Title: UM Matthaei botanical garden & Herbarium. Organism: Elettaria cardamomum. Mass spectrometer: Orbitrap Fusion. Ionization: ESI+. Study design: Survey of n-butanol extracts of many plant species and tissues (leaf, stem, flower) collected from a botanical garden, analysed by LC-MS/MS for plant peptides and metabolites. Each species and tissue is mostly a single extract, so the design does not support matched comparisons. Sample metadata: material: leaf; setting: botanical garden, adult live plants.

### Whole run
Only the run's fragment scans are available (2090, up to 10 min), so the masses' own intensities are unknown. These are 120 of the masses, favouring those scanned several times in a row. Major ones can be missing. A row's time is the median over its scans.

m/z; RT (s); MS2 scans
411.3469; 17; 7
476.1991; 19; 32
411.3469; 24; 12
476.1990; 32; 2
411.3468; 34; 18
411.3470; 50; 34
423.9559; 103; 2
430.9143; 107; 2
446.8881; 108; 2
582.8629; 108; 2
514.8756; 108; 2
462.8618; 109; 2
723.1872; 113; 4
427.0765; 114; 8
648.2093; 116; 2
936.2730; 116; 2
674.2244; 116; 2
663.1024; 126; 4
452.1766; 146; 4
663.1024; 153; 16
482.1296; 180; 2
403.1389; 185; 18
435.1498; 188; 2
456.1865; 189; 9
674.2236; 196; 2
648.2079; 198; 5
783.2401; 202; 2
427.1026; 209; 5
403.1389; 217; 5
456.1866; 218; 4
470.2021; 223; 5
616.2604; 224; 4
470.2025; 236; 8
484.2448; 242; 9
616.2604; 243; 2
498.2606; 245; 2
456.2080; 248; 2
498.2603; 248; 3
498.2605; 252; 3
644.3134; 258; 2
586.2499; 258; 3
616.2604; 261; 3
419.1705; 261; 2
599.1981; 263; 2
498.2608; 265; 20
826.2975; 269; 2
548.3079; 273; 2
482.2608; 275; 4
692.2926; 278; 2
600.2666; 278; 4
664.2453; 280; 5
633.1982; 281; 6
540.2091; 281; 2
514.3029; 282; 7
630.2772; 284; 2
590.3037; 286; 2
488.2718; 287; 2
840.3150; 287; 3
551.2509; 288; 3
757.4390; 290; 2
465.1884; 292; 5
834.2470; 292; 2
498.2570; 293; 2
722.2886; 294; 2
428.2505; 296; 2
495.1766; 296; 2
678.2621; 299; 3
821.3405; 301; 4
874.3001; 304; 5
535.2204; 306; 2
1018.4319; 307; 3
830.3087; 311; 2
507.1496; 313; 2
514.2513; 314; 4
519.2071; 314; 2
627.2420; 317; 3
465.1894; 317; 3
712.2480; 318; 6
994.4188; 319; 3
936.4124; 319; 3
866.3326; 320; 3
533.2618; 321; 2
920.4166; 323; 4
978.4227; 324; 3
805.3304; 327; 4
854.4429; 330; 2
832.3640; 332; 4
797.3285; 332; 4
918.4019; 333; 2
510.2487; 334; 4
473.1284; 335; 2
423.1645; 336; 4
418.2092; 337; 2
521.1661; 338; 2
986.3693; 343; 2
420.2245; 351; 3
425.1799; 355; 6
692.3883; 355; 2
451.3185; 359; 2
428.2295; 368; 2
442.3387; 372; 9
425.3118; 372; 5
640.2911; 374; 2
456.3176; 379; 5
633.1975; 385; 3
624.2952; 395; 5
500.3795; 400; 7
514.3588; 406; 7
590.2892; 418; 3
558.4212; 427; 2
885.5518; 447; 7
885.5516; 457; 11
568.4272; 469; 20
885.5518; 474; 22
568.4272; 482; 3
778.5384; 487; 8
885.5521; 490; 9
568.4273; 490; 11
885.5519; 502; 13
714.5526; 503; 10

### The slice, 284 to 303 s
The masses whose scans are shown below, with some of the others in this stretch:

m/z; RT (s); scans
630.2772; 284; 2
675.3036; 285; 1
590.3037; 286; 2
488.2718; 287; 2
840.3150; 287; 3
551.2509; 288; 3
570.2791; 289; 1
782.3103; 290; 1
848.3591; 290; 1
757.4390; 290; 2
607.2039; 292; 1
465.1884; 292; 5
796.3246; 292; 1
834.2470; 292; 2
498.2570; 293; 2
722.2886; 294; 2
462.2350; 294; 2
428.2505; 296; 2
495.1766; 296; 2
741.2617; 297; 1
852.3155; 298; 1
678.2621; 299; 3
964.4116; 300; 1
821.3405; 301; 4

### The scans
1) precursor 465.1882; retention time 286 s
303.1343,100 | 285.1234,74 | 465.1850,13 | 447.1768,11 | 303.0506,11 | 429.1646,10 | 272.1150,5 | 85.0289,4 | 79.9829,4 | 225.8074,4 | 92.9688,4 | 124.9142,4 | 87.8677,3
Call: Likely formula C22H28N2O9 ([M+H]+, ion C22H29N2O9+).
Peak assignments: 465.1850 precursor | 447.1768 C22H27N2O8+ (H2O lost) | 429.1646 C22H25N2O7+ (2 H2O lost) | 303.1343 C16H19N2O4+ | 303.0506 C15H11O7+ | 285.1234 C16H17N2O3+ | 85.0289 C4H5O2+

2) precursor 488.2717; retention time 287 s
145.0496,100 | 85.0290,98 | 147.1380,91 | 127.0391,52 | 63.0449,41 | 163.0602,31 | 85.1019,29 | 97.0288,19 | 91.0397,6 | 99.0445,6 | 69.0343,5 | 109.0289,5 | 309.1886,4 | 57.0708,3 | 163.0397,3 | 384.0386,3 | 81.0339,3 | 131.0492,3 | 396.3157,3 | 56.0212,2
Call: Fragments with one fitting formula: 147.1380 C8H19O2+, 127.0391 C6H7O3+, 99.0445 C5H7O2+, 97.0288 C5H5O2+, 91.0397 C3H7O3+, 85.1019 C6H13+, 85.0290 C4H5O2+, 63.0449 C2H7O2+.

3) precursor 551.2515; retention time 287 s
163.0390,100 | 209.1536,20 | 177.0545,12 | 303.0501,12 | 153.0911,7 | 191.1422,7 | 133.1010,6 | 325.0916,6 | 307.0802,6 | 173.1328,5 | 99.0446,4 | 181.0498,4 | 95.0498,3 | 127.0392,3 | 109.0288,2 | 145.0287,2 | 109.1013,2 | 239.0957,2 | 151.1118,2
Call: Best ion formula, uncertain: C28H39O11+.
Peak assignments: 325.0916 C15H17O8+ | 307.0802 C15H15O7+ | 303.0501 C15H11O7+ | 209.1536 C13H21O2+ | 191.1422 C13H19O+ | 177.0545 C10H9O3+ | 173.1328 C13H17+ | 163.0390 C9H7O3+ | 153.0911 C9H13O2+ | 133.1010 C10H13+

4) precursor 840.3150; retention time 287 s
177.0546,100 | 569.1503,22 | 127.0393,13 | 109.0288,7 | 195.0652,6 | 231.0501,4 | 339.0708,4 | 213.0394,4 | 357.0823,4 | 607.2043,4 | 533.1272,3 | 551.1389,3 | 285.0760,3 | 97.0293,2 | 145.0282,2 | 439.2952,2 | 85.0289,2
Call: Fragments with one fitting formula: 127.0393 C6H7O3+, 109.0288 C6H5O2+.

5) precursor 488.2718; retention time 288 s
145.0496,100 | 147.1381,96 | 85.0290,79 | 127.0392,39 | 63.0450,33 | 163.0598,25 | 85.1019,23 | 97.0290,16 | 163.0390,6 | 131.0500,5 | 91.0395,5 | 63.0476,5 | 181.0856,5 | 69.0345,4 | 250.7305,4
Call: Fragments with one fitting formula: 147.1381 C8H19O2+, 127.0392 C6H7O3+, 97.0290 C5H5O2+, 91.0395 C3H7O3+, 85.1019 C6H13+, 85.0290 C4H5O2+, 63.0450 C2H7O2+.

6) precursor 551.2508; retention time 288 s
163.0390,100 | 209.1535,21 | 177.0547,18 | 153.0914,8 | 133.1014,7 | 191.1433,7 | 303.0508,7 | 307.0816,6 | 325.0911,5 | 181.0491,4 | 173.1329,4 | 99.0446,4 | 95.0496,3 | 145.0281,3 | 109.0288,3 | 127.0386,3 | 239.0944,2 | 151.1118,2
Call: Best ion formula, uncertain: C28H39O11+.
Peak assignments: 325.0911 C15H17O8+ | 307.0816 C15H15O7+ | 303.0508 C15H11O7+ | 209.1535 C13H21O2+ | 191.1433 C13H19O+ | 181.0491 C9H9O4+ | 177.0547 C10H9O3+ | 173.1329 C13H17+ | 163.0390 C9H7O3+ | 153.0914 C9H13O2+ | 133.1014 C10H13+

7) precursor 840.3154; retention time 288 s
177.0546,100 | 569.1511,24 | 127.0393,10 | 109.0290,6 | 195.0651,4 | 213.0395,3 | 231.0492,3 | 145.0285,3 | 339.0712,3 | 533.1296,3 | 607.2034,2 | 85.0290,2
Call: Fragments with one fitting formula: 127.0393 C6H7O3+, 109.0290 C6H5O2+.

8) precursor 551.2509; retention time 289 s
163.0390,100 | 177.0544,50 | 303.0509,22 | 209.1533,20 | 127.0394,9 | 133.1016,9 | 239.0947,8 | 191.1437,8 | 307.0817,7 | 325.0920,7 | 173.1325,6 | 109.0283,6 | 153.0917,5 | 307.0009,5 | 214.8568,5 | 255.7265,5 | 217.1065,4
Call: Best ion formula, uncertain: C28H39O11+.
Peak assignments: 325.0920 C15H17O8+ | 307.0817 C15H15O7+ | 303.0509 C15H11O7+ | 217.1065 C10H17O5+ | 209.1533 C13H21O2+ | 191.1437 C13H19O+ | 177.0544 C10H9O3+ | 173.1325 C13H17+ | 163.0390 C9H7O3+ | 153.0917 C9H13O2+ | 133.1016 C10H13+ | 127.0394 C6H7O3+ | 109.0283 C6H5O2+

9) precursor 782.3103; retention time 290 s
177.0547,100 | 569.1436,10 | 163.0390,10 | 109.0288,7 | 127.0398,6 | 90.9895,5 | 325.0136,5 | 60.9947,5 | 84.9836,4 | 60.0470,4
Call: Fragments with one fitting formula: 127.0398 C6H7O3+, 109.0288 C6H5O2+.

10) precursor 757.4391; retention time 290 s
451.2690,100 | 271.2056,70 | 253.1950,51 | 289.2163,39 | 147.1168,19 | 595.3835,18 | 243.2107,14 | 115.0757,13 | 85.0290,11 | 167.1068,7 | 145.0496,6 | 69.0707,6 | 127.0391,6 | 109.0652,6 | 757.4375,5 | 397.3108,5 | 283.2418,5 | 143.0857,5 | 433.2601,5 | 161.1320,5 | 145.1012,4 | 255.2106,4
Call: Likely formula C39H64O14 ([M+H]+, ion C39H65O14+).
Peak assignments: 757.4375 precursor | 595.3835 C33H55O9+ | 451.2690 C25H39O7+ | 433.2601 C25H37O6+ | 397.3108 C27H41O2+ | 289.2163 C19H29O2+ | 283.2418 C21H31+ | 271.2056 C19H27O+ | 255.2106 C19H27+ | 253.1950 C19H25+ | 243.2107 C18H27+ | 167.1068 C10H15O2+ | 161.1320 C12H17+ | 147.1168 C11H15+ | 145.1012 C11H13+ | 145.0496 C6H9O4+ | 143.0857 C11H11+ | 127.0391 C6H7O3+ | 115.0757 C6H11O2+ | 109.0652 C7H9O+ | 85.0290 C4H5O2+ | 69.0707 C5H9+

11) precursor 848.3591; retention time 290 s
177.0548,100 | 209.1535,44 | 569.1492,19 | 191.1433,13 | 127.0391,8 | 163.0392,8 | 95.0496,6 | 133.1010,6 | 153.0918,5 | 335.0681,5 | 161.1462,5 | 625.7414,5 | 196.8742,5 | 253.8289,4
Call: Fragments with one fitting formula: 153.0918 C9H13O2+, 133.1010 C10H13+, 127.0391 C6H7O3+, 95.0496 C6H7O+.

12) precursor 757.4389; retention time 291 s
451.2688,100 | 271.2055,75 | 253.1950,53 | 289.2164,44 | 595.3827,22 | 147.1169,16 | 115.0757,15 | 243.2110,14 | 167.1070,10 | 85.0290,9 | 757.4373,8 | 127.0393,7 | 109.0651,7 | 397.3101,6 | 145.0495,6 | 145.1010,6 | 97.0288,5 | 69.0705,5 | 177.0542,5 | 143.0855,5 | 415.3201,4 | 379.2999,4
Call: Likely formula C39H64O14 ([M+H]+, ion C39H65O14+). Likely class: Steroids and steroid derivatives.
Peak assignments: 757.4373 precursor | 595.3827 C33H55O9+ | 451.2688 C25H39O7+ | 415.3201 C27H43O3+ | 397.3101 C27H41O2+ | 379.2999 C27H39O+ | 289.2164 C19H29O2+ | 271.2055 C19H27O+ | 253.1950 C19H25+ | 243.2110 C18H27+ | 177.0542 C10H9O3+ | 167.1070 C10H15O2+ | 147.1169 C11H15+ | 145.1010 C11H13+ | 145.0495 C6H9O4+ | 143.0855 C11H11+ | 127.0393 C6H7O3+ | 115.0757 C6H11O2+ | 109.0651 C7H9O+ | 97.0288 C5H5O2+ | 85.0290 C4H5O2+ | 69.0705 C5H9+

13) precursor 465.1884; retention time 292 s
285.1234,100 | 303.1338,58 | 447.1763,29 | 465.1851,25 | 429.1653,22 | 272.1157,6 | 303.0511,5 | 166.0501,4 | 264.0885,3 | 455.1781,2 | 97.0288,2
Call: Likely formula C22H28N2O9 ([M+H]+, ion C22H29N2O9+).
Peak assignments: 465.1851 precursor | 447.1763 C22H27N2O8+ (H2O lost) | 429.1653 C22H25N2O7+ (2 H2O lost) | 303.1338 C16H19N2O4+ | 303.0511 C15H11O7+ | 285.1234 C16H17N2O3+ | 166.0501 C8H8NO3+

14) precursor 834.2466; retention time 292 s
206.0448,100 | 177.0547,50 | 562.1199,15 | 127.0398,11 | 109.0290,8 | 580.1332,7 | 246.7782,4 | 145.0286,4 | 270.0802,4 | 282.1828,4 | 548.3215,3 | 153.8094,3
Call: Best ion formula, uncertain: C38H44NO20+.
Peak assignments: 562.1199 C25H24NO14+ | 206.0448 C10H8NO4+ | 177.0547 C10H9O3+ | 145.0286 C9H5O2+ | 127.0398 C6H7O3+ | 109.0290 C6H5O2+

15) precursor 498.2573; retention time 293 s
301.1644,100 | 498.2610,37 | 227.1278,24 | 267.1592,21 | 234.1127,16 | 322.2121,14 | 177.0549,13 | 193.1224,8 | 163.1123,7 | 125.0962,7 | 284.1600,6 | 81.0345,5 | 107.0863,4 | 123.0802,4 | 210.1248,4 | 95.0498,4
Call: Fragments with one fitting formula: 163.1123 C11H15O+, 125.0962 C8H13O+.

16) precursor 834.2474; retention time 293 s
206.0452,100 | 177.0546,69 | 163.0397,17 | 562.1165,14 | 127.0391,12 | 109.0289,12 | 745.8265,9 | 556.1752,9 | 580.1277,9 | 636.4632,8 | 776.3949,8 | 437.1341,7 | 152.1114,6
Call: Best ion formula, uncertain: C38H44NO20+.
Peak assignments: 562.1165 C22H26O17+• | 206.0452 C10H8NO4+ | 177.0546 C10H9O3+ | 163.0397 C9H7O3+ | 127.0391 C6H7O3+ | 109.0289 C6H5O2+

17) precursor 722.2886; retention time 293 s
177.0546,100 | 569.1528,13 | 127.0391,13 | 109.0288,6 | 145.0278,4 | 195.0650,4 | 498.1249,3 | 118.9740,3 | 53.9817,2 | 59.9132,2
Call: Fragments with one fitting formula: 127.0391 C6H7O3+, 109.0288 C6H5O2+.

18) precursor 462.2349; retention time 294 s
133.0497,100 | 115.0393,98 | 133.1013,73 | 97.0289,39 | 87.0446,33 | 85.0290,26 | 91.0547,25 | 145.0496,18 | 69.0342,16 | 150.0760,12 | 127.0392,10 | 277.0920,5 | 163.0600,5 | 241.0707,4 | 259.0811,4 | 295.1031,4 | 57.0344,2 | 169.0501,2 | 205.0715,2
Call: Likely formula C21H32O10 ([M+NH4]+, ion C21H36NO10+).
Peak assignments: 277.0920 C11H17O8+ | 163.0600 C6H11O5+ | 150.0760 C5H12NO4+ | 145.0496 C6H9O4+ | 133.1013 C10H13+ | 133.0497 C5H9O4+ | 127.0392 C6H7O3+ | 115.0393 C5H7O3+ | 97.0289 C5H5O2+ | 91.0547 C7H7+ | 87.0446 C4H7O2+ | 85.0290 C4H5O2+ | 69.0342 C4H5O+
Structure candidates for C21H32O10 [M+NH4]+, most likely first: CC(C)c1ccc(COC2OC(COC3OCC(O)(CO)C3O)C(O)C(O)C2O)cc1 (in silico) (15%) | CC(C)c1ccc(COC2OC(COC3OCC(O)C(O)C3O)C(O)C(O)C2O)cc1 (11%) | none of these (74%)

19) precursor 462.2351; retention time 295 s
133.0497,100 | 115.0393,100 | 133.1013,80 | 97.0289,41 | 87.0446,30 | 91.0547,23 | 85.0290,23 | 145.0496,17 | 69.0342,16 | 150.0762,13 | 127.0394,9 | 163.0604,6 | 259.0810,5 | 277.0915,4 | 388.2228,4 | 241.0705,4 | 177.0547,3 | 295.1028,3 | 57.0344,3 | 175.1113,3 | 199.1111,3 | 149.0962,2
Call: Likely formula C21H32O10 ([M+NH4]+, ion C21H36NO10+).
Peak assignments: 277.0915 C11H17O8+ | 259.0810 C11H15O7+ | 163.0604 C6H11O5+ | 150.0762 C5H12NO4+ | 145.0496 C6H9O4+ | 133.1013 C10H13+ | 133.0497 C5H9O4+ | 127.0394 C6H7O3+ | 115.0393 C5H7O3+ | 97.0289 C5H5O2+ | 91.0547 C7H7+ | 87.0446 C4H7O2+ | 85.0290 C4H5O2+ | 69.0342 C4H5O+
Structure candidates for C21H32O10 [M+NH4]+, most likely first: CC(C)c1ccc(COC2OC(COC3OCC(O)(CO)C3O)C(O)C(O)C2O)cc1 (in silico) (15%) | CC(C)c1ccc(COC2OC(COC3OCC(O)C(O)C3O)C(O)C(O)C2O)cc1 (11%) | none of these (74%)

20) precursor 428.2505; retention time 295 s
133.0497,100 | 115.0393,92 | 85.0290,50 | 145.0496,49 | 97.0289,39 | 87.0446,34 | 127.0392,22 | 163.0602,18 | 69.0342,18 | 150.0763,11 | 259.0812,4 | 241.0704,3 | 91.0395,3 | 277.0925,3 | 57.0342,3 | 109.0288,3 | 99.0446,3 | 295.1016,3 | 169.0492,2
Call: Likely formula C18H34O10 ([M+NH4]+, ion C18H38NO10+). Likely class: Fatty Acyls.
Peak assignments: 163.0602 C6H11O5+ | 150.0763 C5H12NO4+ | 145.0496 C6H9O4+ | 133.0497 C5H9O4+ | 127.0392 C6H7O3+ | 115.0393 C5H7O3+ | 97.0289 C5H5O2+ | 87.0446 C4H7O2+ | 85.0290 C4H5O2+ | 69.0342 C4H5O+

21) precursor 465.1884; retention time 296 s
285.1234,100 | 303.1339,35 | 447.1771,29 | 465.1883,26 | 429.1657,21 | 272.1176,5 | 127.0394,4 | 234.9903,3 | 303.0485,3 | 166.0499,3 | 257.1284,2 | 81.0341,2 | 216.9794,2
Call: Likely formula C22H28N2O9 ([M+H]+, ion C22H29N2O9+).
Peak assignments: 465.1883 precursor | 447.1771 C22H27N2O8+ (H2O lost) | 429.1657 C22H25N2O7+ (2 H2O lost) | 303.1339 C16H19N2O4+ | 285.1234 C16H17N2O3+

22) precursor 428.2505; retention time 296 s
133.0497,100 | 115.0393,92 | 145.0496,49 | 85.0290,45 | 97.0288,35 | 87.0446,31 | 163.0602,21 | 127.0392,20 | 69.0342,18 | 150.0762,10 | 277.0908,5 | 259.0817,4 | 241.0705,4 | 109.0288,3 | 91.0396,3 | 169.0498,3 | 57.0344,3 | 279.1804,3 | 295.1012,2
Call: Likely formula C18H34O10 ([M+NH4]+, ion C18H38NO10+). Likely class: Fatty Acyls.
Peak assignments: 163.0602 C6H11O5+ | 150.0762 C5H12NO4+ | 145.0496 C6H9O4+ | 133.0497 C5H9O4+ | 127.0392 C6H7O3+ | 115.0393 C5H7O3+ | 97.0288 C5H5O2+ | 87.0446 C4H7O2+ | 85.0290 C4H5O2+ | 69.0342 C4H5O+

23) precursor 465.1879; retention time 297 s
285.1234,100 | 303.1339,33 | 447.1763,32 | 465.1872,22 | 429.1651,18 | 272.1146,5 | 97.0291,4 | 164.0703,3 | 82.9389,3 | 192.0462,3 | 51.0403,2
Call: Likely formula C22H28N2O9 ([M+H]+, ion C22H29N2O9+).
Peak assignments: 465.1872 precursor | 447.1763 C22H27N2O8+ (H2O lost) | 429.1651 C22H25N2O7+ (2 H2O lost) | 303.1339 C16H19N2O4+ | 285.1234 C16H17N2O3+

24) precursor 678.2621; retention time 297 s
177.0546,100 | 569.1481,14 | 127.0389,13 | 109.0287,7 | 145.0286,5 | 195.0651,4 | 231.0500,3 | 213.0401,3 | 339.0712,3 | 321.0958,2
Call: Ranked ion formulas (unconfirmed): C29H44NO17+, score 0.61. Top candidate: [M+NH4]+ of C29H40O17. If C29H44NO17+: assigned ions: 177.0546 C10H9O3+, 145.0286 C9H5O2+, 127.0389 C6H7O3+, 109.0287 C6H5O2+.

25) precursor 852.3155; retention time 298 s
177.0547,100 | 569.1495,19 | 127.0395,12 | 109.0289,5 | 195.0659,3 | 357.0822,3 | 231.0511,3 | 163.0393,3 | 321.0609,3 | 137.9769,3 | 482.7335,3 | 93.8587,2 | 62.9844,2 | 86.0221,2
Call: Fragments with one fitting formula: 127.0395 C6H7O3+, 109.0289 C6H5O2+.

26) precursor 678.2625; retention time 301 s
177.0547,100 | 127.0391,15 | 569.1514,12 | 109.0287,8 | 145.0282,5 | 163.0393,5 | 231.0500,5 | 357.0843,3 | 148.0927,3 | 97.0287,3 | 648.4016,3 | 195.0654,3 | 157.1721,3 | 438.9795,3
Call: Fragments with one fitting formula: 127.0391 C6H7O3+, 109.0287 C6H5O2+.

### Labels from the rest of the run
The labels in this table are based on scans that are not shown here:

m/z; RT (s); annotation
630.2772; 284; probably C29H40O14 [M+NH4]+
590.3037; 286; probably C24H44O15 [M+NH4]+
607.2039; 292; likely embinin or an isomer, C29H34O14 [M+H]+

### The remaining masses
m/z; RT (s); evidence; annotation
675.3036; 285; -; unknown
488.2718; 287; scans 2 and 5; unknown
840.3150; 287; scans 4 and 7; unknown
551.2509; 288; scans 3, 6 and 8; tentatively C28H39O11+
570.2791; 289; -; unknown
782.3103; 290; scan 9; unknown
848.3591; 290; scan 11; unknown
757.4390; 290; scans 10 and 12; probably C39H64O14 [M+H]+
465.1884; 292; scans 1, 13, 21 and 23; probably C22H28N2O9 [M+H]+
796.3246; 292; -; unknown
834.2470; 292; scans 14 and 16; tentatively C38H44NO20+
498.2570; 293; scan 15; unknown
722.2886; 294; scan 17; unknown
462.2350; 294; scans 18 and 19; probably C21H32O10 [M+NH4]+
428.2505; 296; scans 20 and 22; probably C18H34O10 [M+NH4]+
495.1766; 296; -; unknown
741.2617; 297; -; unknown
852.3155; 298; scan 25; unknown
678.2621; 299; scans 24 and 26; unknown
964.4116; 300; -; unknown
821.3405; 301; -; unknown